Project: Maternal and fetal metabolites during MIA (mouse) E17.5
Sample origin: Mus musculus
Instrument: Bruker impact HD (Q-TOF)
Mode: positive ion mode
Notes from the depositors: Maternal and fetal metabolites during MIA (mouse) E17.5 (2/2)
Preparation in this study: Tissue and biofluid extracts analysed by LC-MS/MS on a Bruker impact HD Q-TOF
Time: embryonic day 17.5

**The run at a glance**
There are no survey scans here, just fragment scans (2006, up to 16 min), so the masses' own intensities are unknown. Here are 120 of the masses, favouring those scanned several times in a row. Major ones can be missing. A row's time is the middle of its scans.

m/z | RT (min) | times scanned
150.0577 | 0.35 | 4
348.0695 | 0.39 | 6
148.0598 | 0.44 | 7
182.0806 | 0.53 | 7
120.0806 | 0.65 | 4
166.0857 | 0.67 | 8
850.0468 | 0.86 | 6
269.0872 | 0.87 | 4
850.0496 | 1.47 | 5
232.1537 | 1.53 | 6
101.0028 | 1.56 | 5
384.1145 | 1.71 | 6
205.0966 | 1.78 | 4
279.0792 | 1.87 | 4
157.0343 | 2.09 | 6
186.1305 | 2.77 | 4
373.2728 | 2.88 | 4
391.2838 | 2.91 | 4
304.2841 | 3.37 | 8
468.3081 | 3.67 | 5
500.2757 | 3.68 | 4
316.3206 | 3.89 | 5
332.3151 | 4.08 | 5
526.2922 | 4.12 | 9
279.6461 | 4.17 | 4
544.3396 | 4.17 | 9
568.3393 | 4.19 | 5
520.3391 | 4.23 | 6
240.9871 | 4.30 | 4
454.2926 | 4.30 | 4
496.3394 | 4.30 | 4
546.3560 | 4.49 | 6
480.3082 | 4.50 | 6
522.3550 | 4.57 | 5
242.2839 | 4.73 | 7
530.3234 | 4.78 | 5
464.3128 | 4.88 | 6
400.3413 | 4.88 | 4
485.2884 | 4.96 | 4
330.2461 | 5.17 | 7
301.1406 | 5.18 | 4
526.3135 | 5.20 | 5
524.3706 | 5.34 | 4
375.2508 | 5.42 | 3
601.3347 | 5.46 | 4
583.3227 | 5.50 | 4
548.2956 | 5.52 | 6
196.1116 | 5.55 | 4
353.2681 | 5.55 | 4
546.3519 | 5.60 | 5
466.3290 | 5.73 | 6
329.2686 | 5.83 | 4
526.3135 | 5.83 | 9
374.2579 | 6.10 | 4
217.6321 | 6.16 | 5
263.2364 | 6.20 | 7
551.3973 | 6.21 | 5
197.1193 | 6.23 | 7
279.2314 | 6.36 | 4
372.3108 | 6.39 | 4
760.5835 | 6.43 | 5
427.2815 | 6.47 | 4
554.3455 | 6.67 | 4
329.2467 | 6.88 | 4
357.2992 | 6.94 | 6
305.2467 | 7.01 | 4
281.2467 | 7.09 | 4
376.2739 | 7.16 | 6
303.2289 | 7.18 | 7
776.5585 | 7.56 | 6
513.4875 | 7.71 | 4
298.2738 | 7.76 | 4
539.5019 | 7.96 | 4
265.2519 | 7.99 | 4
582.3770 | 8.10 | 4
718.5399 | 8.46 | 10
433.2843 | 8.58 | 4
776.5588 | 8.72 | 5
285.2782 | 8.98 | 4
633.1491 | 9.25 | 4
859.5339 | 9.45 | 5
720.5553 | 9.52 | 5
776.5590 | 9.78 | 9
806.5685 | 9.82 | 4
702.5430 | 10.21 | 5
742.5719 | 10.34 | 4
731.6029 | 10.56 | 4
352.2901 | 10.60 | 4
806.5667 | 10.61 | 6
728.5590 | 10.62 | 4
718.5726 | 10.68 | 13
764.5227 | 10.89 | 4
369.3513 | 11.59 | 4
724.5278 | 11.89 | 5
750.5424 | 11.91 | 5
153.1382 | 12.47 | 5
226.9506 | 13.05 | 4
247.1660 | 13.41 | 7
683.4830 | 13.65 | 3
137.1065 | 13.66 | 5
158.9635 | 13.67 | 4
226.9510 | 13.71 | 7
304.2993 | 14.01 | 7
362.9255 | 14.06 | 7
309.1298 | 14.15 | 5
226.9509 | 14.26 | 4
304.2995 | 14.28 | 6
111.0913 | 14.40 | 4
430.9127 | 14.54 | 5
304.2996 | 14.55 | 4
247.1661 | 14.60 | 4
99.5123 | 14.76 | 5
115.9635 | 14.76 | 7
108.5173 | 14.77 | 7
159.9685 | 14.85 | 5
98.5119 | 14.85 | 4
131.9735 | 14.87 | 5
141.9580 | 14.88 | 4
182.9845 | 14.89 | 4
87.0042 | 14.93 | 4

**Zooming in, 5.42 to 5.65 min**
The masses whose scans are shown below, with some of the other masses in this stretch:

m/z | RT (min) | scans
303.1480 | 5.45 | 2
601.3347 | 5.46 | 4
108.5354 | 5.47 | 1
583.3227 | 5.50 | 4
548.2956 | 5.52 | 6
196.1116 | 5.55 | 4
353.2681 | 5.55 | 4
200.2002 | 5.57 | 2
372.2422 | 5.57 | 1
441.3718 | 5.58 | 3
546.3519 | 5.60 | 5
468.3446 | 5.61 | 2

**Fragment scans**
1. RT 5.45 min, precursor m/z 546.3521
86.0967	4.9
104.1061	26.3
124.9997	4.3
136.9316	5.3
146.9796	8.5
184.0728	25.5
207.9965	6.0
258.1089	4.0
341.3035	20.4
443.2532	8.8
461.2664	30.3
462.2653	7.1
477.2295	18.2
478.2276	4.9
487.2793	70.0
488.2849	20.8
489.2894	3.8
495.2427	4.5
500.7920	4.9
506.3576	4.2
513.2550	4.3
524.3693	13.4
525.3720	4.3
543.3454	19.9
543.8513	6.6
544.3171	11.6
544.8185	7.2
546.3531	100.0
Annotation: Tentatively the lipid LPC 18:0 (C26H54NO7P, [M+Na]+). Estimated probability 0.69.
Peaks: m/z 546.3531 C26H54NNaO7P+ precursor | m/z 487.2793 C23H45NaO7P+ | m/z 443.2532 C21H41NaO6P+ | m/z 341.3035 C21H41O3+ | m/z 207.9965 C3H8NNaO6P+ | m/z 104.1061 C5H14NO+ | m/z 86.0967 C5H12N+

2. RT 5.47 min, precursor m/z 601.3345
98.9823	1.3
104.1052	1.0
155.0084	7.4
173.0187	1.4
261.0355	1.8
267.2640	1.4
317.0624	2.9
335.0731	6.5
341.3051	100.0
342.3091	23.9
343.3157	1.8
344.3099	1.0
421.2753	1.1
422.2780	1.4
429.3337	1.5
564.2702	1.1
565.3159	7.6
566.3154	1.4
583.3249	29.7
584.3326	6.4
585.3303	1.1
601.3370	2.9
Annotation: [M+H]+ of LPI 18:0, C27H53O12P. Estimated probability 0.94.
Peaks: m/z 601.3370 C27H54O12P+ precursor | m/z 583.3249 C27H52O11P+ | m/z 341.3051 C21H41O3+ | m/z 335.0731 C9H20O11P+

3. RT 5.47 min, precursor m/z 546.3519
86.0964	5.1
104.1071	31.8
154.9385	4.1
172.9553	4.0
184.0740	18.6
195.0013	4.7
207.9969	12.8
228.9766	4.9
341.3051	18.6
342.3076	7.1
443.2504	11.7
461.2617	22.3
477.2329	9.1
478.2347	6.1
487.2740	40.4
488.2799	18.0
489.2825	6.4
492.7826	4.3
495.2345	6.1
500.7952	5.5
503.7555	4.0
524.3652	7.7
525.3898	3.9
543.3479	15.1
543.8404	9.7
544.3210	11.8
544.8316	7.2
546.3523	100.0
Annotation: Ion formula C26H54NNaO7P+; adduct and structure open.

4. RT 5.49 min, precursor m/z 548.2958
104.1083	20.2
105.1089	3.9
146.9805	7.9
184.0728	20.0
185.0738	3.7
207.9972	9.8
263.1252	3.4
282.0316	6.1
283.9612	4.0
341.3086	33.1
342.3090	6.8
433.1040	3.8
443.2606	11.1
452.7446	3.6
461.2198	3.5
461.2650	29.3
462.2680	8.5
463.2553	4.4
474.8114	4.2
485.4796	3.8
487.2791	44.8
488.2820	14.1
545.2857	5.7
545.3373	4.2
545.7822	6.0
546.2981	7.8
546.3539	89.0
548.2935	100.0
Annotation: Ion formula C24H48NNaO9P+; adduct and structure open.

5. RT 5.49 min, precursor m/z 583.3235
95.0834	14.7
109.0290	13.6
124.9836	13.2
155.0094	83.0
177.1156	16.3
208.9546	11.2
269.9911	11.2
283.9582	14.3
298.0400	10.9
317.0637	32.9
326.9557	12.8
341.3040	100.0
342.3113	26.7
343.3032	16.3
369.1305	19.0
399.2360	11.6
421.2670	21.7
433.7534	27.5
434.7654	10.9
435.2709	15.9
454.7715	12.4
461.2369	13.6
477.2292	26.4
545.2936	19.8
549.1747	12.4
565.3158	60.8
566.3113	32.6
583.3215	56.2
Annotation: Elutes with scan 2, and together they fit one molecule, C27H53O12P, as [M+H]+ there and [M+H-H2O]+ here. Going by this scan only: Fragments with one fitting formula: 109.0290 C6H5O2+.

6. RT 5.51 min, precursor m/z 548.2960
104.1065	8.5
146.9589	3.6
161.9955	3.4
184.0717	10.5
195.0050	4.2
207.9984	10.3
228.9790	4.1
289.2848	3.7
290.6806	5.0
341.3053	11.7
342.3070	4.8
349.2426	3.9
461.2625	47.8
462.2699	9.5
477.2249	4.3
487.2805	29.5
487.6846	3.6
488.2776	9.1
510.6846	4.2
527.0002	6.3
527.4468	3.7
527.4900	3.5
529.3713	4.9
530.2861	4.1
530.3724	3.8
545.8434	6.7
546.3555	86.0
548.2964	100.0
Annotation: Best ion formula, uncertain: C24H48NNaO9P+. Estimated probability 0.57.
Peaks: m/z 548.2964 C24H48NNaO9P+ precursor | m/z 530.2861 C24H46NNaO8P+ | m/z 488.2776 C24H43NO7P+ | m/z 487.2805 C23H45NaO7P+ | m/z 341.3053 C21H41O3+ | m/z 104.1065 C5H14NO+

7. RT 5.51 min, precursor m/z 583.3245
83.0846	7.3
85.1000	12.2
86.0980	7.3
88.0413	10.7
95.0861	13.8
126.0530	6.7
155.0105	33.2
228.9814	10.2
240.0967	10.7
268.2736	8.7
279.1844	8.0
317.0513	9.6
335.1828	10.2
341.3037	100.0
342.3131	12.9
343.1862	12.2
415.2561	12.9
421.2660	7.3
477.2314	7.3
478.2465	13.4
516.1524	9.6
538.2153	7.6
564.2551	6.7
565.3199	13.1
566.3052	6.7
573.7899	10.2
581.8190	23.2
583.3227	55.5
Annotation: Comes out with scan 2, and together they fit one molecule, C27H53O12P, as [M+H]+ there and [M+H-H2O]+ here. That would make the ion C27H52O11P+.
Peaks: m/z 583.3227 C27H52O11P+ precursor | m/z 478.2465 C26H39O6P+• | m/z 343.1862 C14H32O7P+ | m/z 341.3037 C21H41O3+ | m/z 155.0105 C3H8O5P+ | m/z 95.0861 C7H11+ | m/z 85.1000 C6H13+ | m/z 83.0846 C6H11+

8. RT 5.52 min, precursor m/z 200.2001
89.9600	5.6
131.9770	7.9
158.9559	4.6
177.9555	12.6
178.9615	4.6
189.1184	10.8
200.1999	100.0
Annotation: Best ion formula, uncertain: C12H26NO+.

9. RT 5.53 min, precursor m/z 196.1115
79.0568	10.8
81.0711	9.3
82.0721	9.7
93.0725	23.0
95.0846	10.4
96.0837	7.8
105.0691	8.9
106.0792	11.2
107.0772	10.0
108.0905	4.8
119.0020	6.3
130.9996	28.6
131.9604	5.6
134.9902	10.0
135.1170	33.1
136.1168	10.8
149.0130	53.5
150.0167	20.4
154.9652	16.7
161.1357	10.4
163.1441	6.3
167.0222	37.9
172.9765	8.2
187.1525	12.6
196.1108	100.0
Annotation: Fragments with one fitting formula: 135.1170 C10H15+.

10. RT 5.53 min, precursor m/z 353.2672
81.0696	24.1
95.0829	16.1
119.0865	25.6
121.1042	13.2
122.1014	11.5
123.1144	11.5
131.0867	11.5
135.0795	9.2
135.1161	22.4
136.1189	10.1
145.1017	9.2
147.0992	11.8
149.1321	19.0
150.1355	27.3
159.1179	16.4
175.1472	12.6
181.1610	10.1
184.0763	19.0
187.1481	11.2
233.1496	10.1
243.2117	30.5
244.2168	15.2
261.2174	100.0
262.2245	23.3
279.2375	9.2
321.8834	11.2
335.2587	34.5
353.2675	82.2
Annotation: Ion formula C21H37O4+; adduct and structure open.

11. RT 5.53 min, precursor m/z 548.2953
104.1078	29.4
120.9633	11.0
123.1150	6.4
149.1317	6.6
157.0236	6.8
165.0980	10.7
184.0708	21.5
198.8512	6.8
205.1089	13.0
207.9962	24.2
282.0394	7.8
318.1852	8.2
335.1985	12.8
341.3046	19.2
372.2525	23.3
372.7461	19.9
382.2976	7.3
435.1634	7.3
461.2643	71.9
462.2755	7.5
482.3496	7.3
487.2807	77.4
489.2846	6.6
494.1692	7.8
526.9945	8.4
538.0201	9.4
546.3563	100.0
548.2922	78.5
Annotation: Best ion formula, uncertain: C24H48NNaO9P+. Estimated probability 0.58.
Peaks: m/z 548.2922 C24H48NNaO9P+ precursor | m/z 487.2807 C23H45NaO7P+ | m/z 372.2525 C23H34NO3+ | m/z 341.3046 C21H41O3+ | m/z 207.9962 C3H8NNaO6P+ | m/z 205.1089 C12H15NO2+• | m/z 149.1317 C11H17+

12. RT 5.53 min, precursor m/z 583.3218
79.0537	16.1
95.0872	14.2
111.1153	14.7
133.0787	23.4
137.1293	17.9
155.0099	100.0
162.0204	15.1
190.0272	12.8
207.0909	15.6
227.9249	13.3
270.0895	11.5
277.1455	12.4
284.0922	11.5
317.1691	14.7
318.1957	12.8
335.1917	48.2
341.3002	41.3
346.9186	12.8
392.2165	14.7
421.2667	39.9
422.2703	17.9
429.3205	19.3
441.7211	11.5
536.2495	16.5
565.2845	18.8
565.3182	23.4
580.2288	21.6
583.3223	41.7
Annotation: Comes out with scan 2, and the two masses fit one molecule, C27H53O12P, as [M+H]+ there and [M+H-H2O]+ here. The ion is then C27H52O11P+.

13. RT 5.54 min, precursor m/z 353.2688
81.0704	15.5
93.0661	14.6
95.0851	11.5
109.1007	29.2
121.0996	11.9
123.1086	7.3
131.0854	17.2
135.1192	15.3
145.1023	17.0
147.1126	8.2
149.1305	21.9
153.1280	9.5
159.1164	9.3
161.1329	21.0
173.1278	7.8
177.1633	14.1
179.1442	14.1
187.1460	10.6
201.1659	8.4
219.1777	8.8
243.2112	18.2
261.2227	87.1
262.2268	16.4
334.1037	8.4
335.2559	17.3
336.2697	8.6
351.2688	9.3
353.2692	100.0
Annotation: Ion formula C21H37O4+; adduct and structure open.

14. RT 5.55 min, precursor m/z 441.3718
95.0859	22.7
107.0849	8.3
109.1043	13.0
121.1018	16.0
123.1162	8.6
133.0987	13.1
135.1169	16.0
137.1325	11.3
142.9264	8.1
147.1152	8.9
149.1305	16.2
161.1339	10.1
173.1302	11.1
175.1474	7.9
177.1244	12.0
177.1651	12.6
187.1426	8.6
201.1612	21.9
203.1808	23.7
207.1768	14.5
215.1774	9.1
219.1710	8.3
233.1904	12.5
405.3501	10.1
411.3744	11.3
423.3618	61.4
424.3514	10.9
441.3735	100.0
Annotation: Ion formula C30H49O2+; adduct and structure open.

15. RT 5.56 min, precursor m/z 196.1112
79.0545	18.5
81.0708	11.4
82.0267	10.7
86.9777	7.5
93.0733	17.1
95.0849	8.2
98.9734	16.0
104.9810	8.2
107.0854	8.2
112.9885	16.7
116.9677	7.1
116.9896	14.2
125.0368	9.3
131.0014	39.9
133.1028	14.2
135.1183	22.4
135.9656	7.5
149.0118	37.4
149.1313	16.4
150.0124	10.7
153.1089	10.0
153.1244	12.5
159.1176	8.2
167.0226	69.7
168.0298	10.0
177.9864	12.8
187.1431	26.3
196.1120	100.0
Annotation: Fragments with one fitting formula: 107.0854 C8H11+, 79.0545 C6H7+.

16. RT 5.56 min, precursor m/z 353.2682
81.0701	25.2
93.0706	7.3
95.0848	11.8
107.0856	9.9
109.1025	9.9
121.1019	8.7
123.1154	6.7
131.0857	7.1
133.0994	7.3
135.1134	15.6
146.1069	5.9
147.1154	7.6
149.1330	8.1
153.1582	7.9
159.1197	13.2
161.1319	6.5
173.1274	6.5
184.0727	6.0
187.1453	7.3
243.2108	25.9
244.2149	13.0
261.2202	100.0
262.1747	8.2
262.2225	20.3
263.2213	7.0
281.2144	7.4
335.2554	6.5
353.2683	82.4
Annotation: Ion formula C21H37O4+; adduct and structure open. This scan alone may not settle the call. Estimated probability 0.97.
Peaks: m/z 353.2683 C21H37O4+ precursor | m/z 335.2554 C21H35O3+ | m/z 263.2213 C14H31O4+ | m/z 261.2202 C18H29O+ | m/z 243.2108 C18H27+ | m/z 161.1319 C12H17+ | m/z 147.1154 C11H15+ | m/z 131.0857 C10H11+ | m/z 123.1154 C9H15+ | m/z 107.0856 C8H11+ | m/z 95.0848 C7H11+ | m/z 81.0701 C6H9+

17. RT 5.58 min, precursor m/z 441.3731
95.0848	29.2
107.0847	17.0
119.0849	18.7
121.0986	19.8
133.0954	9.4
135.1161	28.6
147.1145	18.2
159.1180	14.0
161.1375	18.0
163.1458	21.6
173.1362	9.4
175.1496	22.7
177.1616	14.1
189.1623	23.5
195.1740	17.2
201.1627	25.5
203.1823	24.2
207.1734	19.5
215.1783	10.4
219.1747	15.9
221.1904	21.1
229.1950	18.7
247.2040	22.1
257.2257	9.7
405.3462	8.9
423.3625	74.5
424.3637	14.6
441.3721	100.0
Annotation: Ion formula C30H49O2+; adduct and structure open. Estimated probability 1.00. Class: Prenol lipids.
Peaks: m/z 441.3721 C30H49O2+ precursor | m/z 423.3625 C30H47O+ | m/z 257.2257 C19H29+ | m/z 247.2040 C17H27O+ | m/z 229.1950 C17H25+ | m/z 221.1904 C15H25O+ | m/z 219.1747 C15H23O+ | m/z 215.1783 C16H23+ | m/z 207.1734 C14H23O+ | m/z 201.1627 C15H21+ | m/z 195.1740 C13H23O+ | m/z 189.1623 C14H21+ | m/z 135.1161 C10H15+ | m/z 119.0849 C9H11+ | m/z 107.0847 C8H11+ | m/z 95.0848 C7H11+

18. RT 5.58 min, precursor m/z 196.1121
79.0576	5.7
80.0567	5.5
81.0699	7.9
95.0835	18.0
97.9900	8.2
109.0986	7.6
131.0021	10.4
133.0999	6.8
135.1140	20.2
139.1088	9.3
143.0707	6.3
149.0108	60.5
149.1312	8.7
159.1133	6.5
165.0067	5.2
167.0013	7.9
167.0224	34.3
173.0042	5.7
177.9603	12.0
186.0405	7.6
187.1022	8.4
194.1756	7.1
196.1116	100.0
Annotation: Unknown.

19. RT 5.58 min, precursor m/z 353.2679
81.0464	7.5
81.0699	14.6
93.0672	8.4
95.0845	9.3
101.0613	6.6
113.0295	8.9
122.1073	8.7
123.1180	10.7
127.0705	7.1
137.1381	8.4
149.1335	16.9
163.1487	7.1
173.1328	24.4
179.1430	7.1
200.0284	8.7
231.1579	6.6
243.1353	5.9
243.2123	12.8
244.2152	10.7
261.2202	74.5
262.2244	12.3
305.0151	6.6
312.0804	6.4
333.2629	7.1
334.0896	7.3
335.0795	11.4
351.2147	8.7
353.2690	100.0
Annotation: Ion formula C21H37O4+; adduct and structure open.

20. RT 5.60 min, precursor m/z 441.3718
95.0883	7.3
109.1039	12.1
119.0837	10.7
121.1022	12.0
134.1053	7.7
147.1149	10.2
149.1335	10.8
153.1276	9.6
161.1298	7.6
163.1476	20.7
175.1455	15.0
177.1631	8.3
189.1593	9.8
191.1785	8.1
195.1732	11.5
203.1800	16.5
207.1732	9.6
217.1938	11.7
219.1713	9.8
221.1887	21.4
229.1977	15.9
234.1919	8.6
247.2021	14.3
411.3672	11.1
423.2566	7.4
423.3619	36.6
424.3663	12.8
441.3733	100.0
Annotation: Ion formula C30H49O2+; adduct and structure open.

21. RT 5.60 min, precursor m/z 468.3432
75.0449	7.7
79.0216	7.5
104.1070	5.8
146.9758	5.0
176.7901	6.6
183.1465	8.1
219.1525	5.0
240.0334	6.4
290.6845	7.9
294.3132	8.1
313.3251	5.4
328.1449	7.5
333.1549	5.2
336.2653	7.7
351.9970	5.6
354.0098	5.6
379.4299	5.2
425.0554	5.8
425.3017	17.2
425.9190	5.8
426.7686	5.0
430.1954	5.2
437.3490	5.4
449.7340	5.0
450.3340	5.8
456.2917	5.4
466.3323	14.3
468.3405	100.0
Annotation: Best ion formula, uncertain: C23H51NO6P+.

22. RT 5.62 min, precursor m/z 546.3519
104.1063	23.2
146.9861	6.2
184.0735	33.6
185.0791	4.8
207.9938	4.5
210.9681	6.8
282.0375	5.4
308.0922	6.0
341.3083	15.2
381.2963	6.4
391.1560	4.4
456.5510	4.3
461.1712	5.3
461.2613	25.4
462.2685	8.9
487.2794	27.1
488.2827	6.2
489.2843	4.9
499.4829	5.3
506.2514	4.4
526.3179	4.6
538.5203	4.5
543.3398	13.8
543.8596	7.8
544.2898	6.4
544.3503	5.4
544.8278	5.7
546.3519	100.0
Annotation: Ion formula C26H54NNaO7P+; adduct and structure open. Estimated probability 0.99. Class: Glycerophospholipids.
Peaks: m/z 487.2794 C23H45NaO7P+ | m/z 461.2613 C21H43NaO7P+ | m/z 341.3083 C24H39N+• | m/z 104.1063 C5H14NO+

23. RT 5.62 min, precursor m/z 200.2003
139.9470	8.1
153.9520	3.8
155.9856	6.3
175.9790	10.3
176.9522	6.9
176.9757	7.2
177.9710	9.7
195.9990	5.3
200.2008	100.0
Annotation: Best ion formula, uncertain: C12H26NO+.

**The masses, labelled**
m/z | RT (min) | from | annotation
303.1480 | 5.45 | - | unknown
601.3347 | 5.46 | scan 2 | LPI 18:0, C27H53O12P [M+H]+
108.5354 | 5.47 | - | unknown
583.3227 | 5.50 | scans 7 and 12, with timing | probably [M+H-H2O]+ of the molecule that gives 601.3347 (LPI 18:0)
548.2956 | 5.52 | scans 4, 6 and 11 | probably C24H48NNaO9P+
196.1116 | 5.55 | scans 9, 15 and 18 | unknown
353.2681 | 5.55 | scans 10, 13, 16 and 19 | probably C21H37O4+
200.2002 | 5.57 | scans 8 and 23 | tentatively C12H26NO+
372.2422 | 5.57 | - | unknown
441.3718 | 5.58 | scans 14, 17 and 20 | probably C30H49O2+
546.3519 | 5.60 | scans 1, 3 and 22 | tentatively LPC 18:0, C26H54NO7P [M+Na]+
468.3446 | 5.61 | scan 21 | tentatively C23H51NO6P+

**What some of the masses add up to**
- At 5.46 min, 2 masses probably come from one molecule, LPI 18:0 (C27H53O12P): 601.3347 [M+H]+ and 583.3227 [M+H-H2O]+.